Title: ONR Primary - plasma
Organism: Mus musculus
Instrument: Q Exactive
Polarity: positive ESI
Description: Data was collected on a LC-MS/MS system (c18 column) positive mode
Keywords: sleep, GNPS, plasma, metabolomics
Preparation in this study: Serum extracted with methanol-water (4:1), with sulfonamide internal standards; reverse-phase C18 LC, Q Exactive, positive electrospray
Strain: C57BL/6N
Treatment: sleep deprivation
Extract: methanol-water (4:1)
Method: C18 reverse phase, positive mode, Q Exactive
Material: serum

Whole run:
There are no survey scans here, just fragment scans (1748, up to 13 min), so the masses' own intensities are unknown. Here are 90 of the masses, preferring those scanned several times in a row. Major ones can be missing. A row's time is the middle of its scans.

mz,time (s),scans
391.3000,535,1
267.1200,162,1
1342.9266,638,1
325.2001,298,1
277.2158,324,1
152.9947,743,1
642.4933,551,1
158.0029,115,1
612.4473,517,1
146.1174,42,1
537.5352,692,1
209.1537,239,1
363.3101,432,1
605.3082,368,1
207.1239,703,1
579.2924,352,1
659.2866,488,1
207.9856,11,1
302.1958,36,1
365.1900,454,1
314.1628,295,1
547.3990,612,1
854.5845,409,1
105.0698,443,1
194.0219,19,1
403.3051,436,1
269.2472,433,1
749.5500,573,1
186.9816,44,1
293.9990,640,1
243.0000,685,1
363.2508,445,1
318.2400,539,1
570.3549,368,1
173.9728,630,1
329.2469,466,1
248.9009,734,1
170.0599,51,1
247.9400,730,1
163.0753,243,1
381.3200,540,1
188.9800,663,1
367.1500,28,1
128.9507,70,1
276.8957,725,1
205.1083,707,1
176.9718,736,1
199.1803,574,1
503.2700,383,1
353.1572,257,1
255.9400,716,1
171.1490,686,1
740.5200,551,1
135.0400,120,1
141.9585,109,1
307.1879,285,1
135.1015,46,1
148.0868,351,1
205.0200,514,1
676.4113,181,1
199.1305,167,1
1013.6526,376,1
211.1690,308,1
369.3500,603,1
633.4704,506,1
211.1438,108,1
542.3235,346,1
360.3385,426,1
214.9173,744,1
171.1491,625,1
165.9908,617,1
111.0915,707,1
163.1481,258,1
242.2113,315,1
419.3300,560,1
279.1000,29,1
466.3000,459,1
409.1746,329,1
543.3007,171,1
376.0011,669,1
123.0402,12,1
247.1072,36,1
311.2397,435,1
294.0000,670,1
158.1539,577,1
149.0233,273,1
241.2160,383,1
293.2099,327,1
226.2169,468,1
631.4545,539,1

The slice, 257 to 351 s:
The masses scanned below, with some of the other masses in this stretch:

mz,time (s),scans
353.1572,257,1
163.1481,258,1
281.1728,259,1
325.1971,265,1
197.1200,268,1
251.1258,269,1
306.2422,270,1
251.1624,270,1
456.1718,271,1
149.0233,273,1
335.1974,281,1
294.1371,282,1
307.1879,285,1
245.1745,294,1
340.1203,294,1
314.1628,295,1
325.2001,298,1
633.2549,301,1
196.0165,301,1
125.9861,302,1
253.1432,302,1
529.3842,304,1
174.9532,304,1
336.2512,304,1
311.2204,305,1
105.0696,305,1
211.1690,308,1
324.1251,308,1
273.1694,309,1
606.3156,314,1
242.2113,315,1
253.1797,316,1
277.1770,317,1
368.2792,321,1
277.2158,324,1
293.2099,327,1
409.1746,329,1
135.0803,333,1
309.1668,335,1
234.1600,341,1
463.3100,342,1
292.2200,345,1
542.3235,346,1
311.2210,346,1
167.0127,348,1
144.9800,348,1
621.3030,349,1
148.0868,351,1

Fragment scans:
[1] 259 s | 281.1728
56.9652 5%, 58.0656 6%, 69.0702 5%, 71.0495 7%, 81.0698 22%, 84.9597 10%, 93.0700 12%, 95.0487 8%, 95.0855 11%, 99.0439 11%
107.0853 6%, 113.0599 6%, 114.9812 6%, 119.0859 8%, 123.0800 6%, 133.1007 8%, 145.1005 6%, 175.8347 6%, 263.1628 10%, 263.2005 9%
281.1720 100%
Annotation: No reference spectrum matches. Tentative formulas, best first: C10H26N4O3P+, score 0.48. Neutral losses: H2O to 263.1628. Low-mass fragments fit 145.1005 C11H13+, 133.1007 C10H13+, 113.0599 C6H9O2+, 107.0853 C8H11+, 99.0439 C5H7O2+, 95.0855 C7H11+, 81.0698 C6H9+, 71.0495 C4H7O+, 69.0702 C5H9+, 58.0656 C3H8N+.

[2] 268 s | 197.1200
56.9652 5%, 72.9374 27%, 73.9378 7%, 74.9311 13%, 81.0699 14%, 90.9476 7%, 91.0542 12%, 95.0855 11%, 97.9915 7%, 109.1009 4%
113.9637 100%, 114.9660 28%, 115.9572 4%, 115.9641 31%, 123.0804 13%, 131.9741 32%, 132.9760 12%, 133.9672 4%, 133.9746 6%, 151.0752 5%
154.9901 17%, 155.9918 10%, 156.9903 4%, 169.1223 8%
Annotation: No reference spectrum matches. Formula: undetermined.

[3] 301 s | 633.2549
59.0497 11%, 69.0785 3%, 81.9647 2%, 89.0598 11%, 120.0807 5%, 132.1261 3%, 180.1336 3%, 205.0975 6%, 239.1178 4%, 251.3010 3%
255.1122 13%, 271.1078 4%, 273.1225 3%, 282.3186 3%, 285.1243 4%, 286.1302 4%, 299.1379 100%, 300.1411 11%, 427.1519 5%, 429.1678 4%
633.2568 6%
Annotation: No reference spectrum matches. Formula: undetermined. Low-mass fragments fit 89.0598 C4H9O2+, 59.0497 C3H7O+.

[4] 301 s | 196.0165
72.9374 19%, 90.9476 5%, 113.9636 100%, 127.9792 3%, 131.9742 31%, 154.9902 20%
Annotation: Likely inorganic or metal-containing ion. Confidence 0.80.

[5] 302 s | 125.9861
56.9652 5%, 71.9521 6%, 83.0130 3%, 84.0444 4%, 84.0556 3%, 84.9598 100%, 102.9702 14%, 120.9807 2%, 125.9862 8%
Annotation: Likely calcium adduct ion: CaC3H4NO2+. Confidence 0.65.

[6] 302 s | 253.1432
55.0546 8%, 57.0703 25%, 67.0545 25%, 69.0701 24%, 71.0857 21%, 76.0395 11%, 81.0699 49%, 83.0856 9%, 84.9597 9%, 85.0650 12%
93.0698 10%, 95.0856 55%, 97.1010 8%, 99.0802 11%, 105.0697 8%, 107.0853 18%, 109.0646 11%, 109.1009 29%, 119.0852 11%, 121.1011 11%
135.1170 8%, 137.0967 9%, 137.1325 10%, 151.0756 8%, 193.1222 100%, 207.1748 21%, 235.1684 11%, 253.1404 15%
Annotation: C14H21O4+; most likely C14H20O4 as [M+H]+. No structure assigned. Confidence 0.88.
Peak formulas, by exact mass: 55.0546 C4H7+; 57.0703 C4H9+; 67.0545 C5H7+; 69.0701 C5H9+; 71.0857 C5H11+; 81.0699 C6H9+; 83.0856 C6H11+; 85.0650 C5H9O+; 93.0698 C7H9+; 95.0856 C7H11+; 97.1010 C7H13+; 99.0802 C6H11O+; 105.0697 C8H9+; 107.0853 C8H11+; 109.0646 C7H9O+; 109.1009 C8H13+; 119.0852 C9H11+; 121.1011 C9H13+; 135.1170 C10H15+; 137.0967 C9H13O+; 137.1325 C10H17+; 151.0756 C9H11O2+; 193.1222 C12H17O2+; 253.1404 C14H21O4+ precursor

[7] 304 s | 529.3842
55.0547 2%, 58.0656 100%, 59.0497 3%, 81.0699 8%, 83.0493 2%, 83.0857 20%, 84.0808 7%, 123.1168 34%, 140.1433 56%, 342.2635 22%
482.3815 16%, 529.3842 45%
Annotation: C28H53N2O7+; most likely C28H52N2O7 as [M+H]+. No structure assigned. Confidence 0.86.
Peak formulas, by exact mass: 58.0656 C3H8N+; 81.0699 C6H9+; 83.0857 C6H11+; 84.0808 C5H10N+; 123.1168 C9H15+; 140.1433 C9H18N+; 342.2635 C19H36NO4+; 529.3842 C28H53N2O7+ precursor

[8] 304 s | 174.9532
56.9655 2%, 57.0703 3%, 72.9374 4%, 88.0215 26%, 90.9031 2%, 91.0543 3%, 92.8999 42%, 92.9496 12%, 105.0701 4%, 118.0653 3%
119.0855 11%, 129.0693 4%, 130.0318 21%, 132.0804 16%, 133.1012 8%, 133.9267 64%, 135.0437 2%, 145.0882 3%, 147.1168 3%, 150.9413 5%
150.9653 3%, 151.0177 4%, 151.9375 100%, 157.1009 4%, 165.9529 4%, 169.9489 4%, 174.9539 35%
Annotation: Likely inorganic or metal-containing ion. Confidence 0.80.

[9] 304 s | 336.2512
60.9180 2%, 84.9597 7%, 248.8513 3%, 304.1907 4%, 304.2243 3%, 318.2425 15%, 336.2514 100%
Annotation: Tentative composition C18H35NNaO3+. This scan alone may not settle the call.

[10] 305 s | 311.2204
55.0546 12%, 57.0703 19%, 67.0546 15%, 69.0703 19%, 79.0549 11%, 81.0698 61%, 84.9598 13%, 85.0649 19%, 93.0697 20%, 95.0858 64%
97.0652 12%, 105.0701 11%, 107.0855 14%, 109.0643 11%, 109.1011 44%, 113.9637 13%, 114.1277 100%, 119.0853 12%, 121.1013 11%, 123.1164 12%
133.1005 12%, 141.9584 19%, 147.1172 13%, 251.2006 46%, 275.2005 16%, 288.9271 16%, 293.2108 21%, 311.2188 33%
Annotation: Tentative composition C18H31O4+. This scan alone may not settle the call. Confidence 0.76.
Peak formulas, by exact mass: 55.0546 C4H7+; 57.0703 C4H9+; 67.0546 C5H7+; 69.0703 C5H9+; 79.0549 C6H7+; 81.0698 C6H9+; 85.0649 C5H9O+; 93.0697 C7H9+; 95.0858 C7H11+; 97.0652 C6H9O+; 105.0701 C8H9+; 107.0855 C8H11+; 109.0643 C7H9O+; 109.1011 C8H13+; 119.0853 C9H11+; 121.1013 C9H13+; 123.1164 C9H15+; 133.1005 C10H13+; 147.1172 C11H15+; 251.2006 C16H27O2+; 275.2005 C18H27O2+; 293.2108 C18H29O3+; 311.2188 C18H31O4+ precursor

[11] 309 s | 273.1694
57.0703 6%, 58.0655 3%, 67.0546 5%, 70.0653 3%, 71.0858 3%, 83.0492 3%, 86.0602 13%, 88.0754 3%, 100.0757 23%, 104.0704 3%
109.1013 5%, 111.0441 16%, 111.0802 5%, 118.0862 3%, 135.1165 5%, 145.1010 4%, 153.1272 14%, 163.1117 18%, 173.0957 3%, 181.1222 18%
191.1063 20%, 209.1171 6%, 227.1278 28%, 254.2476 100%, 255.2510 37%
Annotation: Composition C14H25O5+; not identified further. Another ion of the same compound would help confirm this. Some main peaks are unassigned, so the spectrum may be mixed.

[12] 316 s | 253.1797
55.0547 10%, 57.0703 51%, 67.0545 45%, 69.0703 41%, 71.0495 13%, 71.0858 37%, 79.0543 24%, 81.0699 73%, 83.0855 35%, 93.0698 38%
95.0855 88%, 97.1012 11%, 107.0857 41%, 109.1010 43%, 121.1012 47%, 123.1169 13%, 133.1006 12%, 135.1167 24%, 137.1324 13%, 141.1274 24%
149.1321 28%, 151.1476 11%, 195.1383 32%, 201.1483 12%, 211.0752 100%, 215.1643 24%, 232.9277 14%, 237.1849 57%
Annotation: Composition C15H25O3+; not identified further. Confidence 1.00.
Peak formulas, by exact mass: 55.0547 C4H7+; 57.0703 C4H9+; 67.0545 C5H7+; 69.0703 C5H9+; 71.0495 C4H7O+; 71.0858 C5H11+; 79.0543 C6H7+; 81.0699 C6H9+; 83.0855 C6H11+; 93.0698 C7H9+; 95.0855 C7H11+; 97.1012 C7H13+; 107.0857 C8H11+; 109.1010 C8H13+; 121.1012 C9H13+; 123.1169 C9H15+; 133.1006 C10H13+; 135.1167 C10H15+; 137.1324 C10H17+; 141.1274 C9H17O+; 149.1321 C11H17+; 151.1476 C11H19+; 195.1383 C12H19O2+; 201.1483 C11H21O3+; 215.1643 C12H23O3+
Candidates for C15H26O4 [M+H-H2O]+, with the chance of each: Ethylene brassylate, O=C1CCCCCCCCCCCC(=O)OCCO1 20%; none of these 80%

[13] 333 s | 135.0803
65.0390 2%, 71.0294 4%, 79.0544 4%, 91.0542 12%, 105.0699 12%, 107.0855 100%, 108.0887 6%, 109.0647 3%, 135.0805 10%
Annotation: Composition C9H11O+; not identified further. Confidence 1.00. Likely class: Benzene and substituted derivatives.
Peak formulas, by exact mass: 79.0544 C6H7+; 91.0542 C7H7+; 105.0699 C8H9+; 107.0855 C8H11+; 135.0805 C9H11O+ precursor

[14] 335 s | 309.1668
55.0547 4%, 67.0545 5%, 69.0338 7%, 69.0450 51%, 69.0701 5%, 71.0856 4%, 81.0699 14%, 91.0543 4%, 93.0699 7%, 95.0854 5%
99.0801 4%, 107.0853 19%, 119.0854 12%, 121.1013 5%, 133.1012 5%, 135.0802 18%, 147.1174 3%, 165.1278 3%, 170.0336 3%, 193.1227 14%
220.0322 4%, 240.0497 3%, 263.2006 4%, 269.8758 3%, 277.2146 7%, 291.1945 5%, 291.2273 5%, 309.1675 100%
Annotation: Tentative composition C15H26NaO5+. Another ion of the same compound would help confirm this. Confidence 0.74.
Peak formulas, by exact mass: 55.0547 C4H7+; 67.0545 C5H7+; 69.0338 C4H5O+; 69.0701 C5H9+; 71.0856 C5H11+; 81.0699 C6H9+; 91.0543 C7H7+; 93.0699 C7H9+; 95.0854 C7H11+; 99.0801 C6H11O+; 107.0853 C8H11+; 119.0854 C9H11+; 121.1013 C9H13+; 133.1012 C10H13+; 135.0802 C9H11O+; 147.1174 C11H15+; 165.1278 C11H17O+; 193.1227 C12H17O2+; 309.1675 C15H26NaO5+ precursor

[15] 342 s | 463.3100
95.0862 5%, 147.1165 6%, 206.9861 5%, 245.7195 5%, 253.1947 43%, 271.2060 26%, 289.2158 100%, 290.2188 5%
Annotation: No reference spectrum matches. Tentative formulas, best first: C25H43N4O2S+, score 0.11. Low-mass fragments fit 147.1165 C11H15+, 95.0862 C7H11+.

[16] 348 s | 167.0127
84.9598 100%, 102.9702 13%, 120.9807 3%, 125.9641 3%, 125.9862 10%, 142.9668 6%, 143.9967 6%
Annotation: Likely inorganic or metal-containing ion. Confidence 0.80.

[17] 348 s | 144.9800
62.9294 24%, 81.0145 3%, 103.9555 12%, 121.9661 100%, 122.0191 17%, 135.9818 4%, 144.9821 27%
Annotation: Likely inorganic or metal-containing ion. Confidence 0.80.

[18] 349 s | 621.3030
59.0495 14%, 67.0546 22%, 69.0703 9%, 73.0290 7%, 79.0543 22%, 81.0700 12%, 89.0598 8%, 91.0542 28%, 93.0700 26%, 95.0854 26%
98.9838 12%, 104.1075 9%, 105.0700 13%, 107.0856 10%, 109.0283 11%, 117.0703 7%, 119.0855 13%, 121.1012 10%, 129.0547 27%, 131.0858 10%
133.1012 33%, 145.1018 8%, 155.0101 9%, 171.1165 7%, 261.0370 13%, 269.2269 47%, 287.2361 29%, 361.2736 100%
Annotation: Tentatively the lipid LPI 20:4 (C29H49O12P, [M+H]+). Confidence 0.62.
Peak formulas, by exact mass: 59.0495 C3H7O+; 67.0546 C5H7+; 69.0703 C5H9+; 73.0290 C3H5O2+; 79.0543 C6H7+; 81.0700 C6H9+; 89.0598 C4H9O2+; 91.0542 C7H7+; 93.0700 C7H9+; 95.0854 C7H11+; 98.9838 H4O4P+; 105.0700 C8H9+; 107.0856 C8H11+; 109.0283 C6H5O2+; 117.0703 C9H9+; 119.0855 C9H11+; 121.1012 C9H13+; 129.0547 C6H9O3+; 131.0858 C10H11+; 133.1012 C10H13+; 145.1018 C11H13+; 155.0101 C3H8O5P+; 171.1165 C13H15+; 261.0370 C6H14O9P+; 269.2269 C20H29+; 287.2361 C20H31O+; 361.2736 C23H37O3+

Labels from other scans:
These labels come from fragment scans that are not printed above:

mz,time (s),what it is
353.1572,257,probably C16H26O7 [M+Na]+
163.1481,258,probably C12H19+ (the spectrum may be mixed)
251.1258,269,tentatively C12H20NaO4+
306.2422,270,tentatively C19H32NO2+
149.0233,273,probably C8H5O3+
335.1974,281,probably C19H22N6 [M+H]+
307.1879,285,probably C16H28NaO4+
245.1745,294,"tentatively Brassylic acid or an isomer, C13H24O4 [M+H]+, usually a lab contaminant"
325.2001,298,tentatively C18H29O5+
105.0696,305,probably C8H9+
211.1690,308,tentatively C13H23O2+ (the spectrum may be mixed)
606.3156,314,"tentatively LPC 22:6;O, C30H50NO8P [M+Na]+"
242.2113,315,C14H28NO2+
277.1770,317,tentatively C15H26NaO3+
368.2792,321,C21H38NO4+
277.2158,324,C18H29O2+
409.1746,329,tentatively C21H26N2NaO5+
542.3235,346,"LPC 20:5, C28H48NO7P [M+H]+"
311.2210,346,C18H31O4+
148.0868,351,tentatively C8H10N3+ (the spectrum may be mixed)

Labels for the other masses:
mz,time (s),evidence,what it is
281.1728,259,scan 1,unknown
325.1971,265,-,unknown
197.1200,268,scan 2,unknown
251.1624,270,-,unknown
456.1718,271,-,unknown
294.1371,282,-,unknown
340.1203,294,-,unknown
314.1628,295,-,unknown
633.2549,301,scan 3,unknown
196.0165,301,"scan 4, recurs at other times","probably an inorganic or metal-containing ion (perhaps background, or a peak's tail)"
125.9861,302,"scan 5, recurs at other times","probably a calcium adduct ion (perhaps background, or a peak's tail)"
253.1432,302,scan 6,probably C14H20O4 [M+H]+
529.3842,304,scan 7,probably C28H52N2O7 [M+H]+
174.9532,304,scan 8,probably an inorganic or metal-containing ion
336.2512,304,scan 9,tentatively C18H35NNaO3+
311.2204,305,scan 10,tentatively C18H31O4+
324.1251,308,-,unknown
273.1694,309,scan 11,probably C14H25O5+ (the spectrum may be mixed)
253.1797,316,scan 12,C15H25O3+
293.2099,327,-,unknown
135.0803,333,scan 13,C9H11O+
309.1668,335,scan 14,tentatively C15H26NaO5+
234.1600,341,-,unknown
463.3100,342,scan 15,unknown
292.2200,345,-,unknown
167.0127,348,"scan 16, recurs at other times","probably an inorganic or metal-containing ion (perhaps background, or a peak's tail)"
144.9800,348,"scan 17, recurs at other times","probably an inorganic or metal-containing ion (perhaps background, or a peak's tail)"
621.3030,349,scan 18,"tentatively LPI 20:4, C29H49O12P [M+H]+"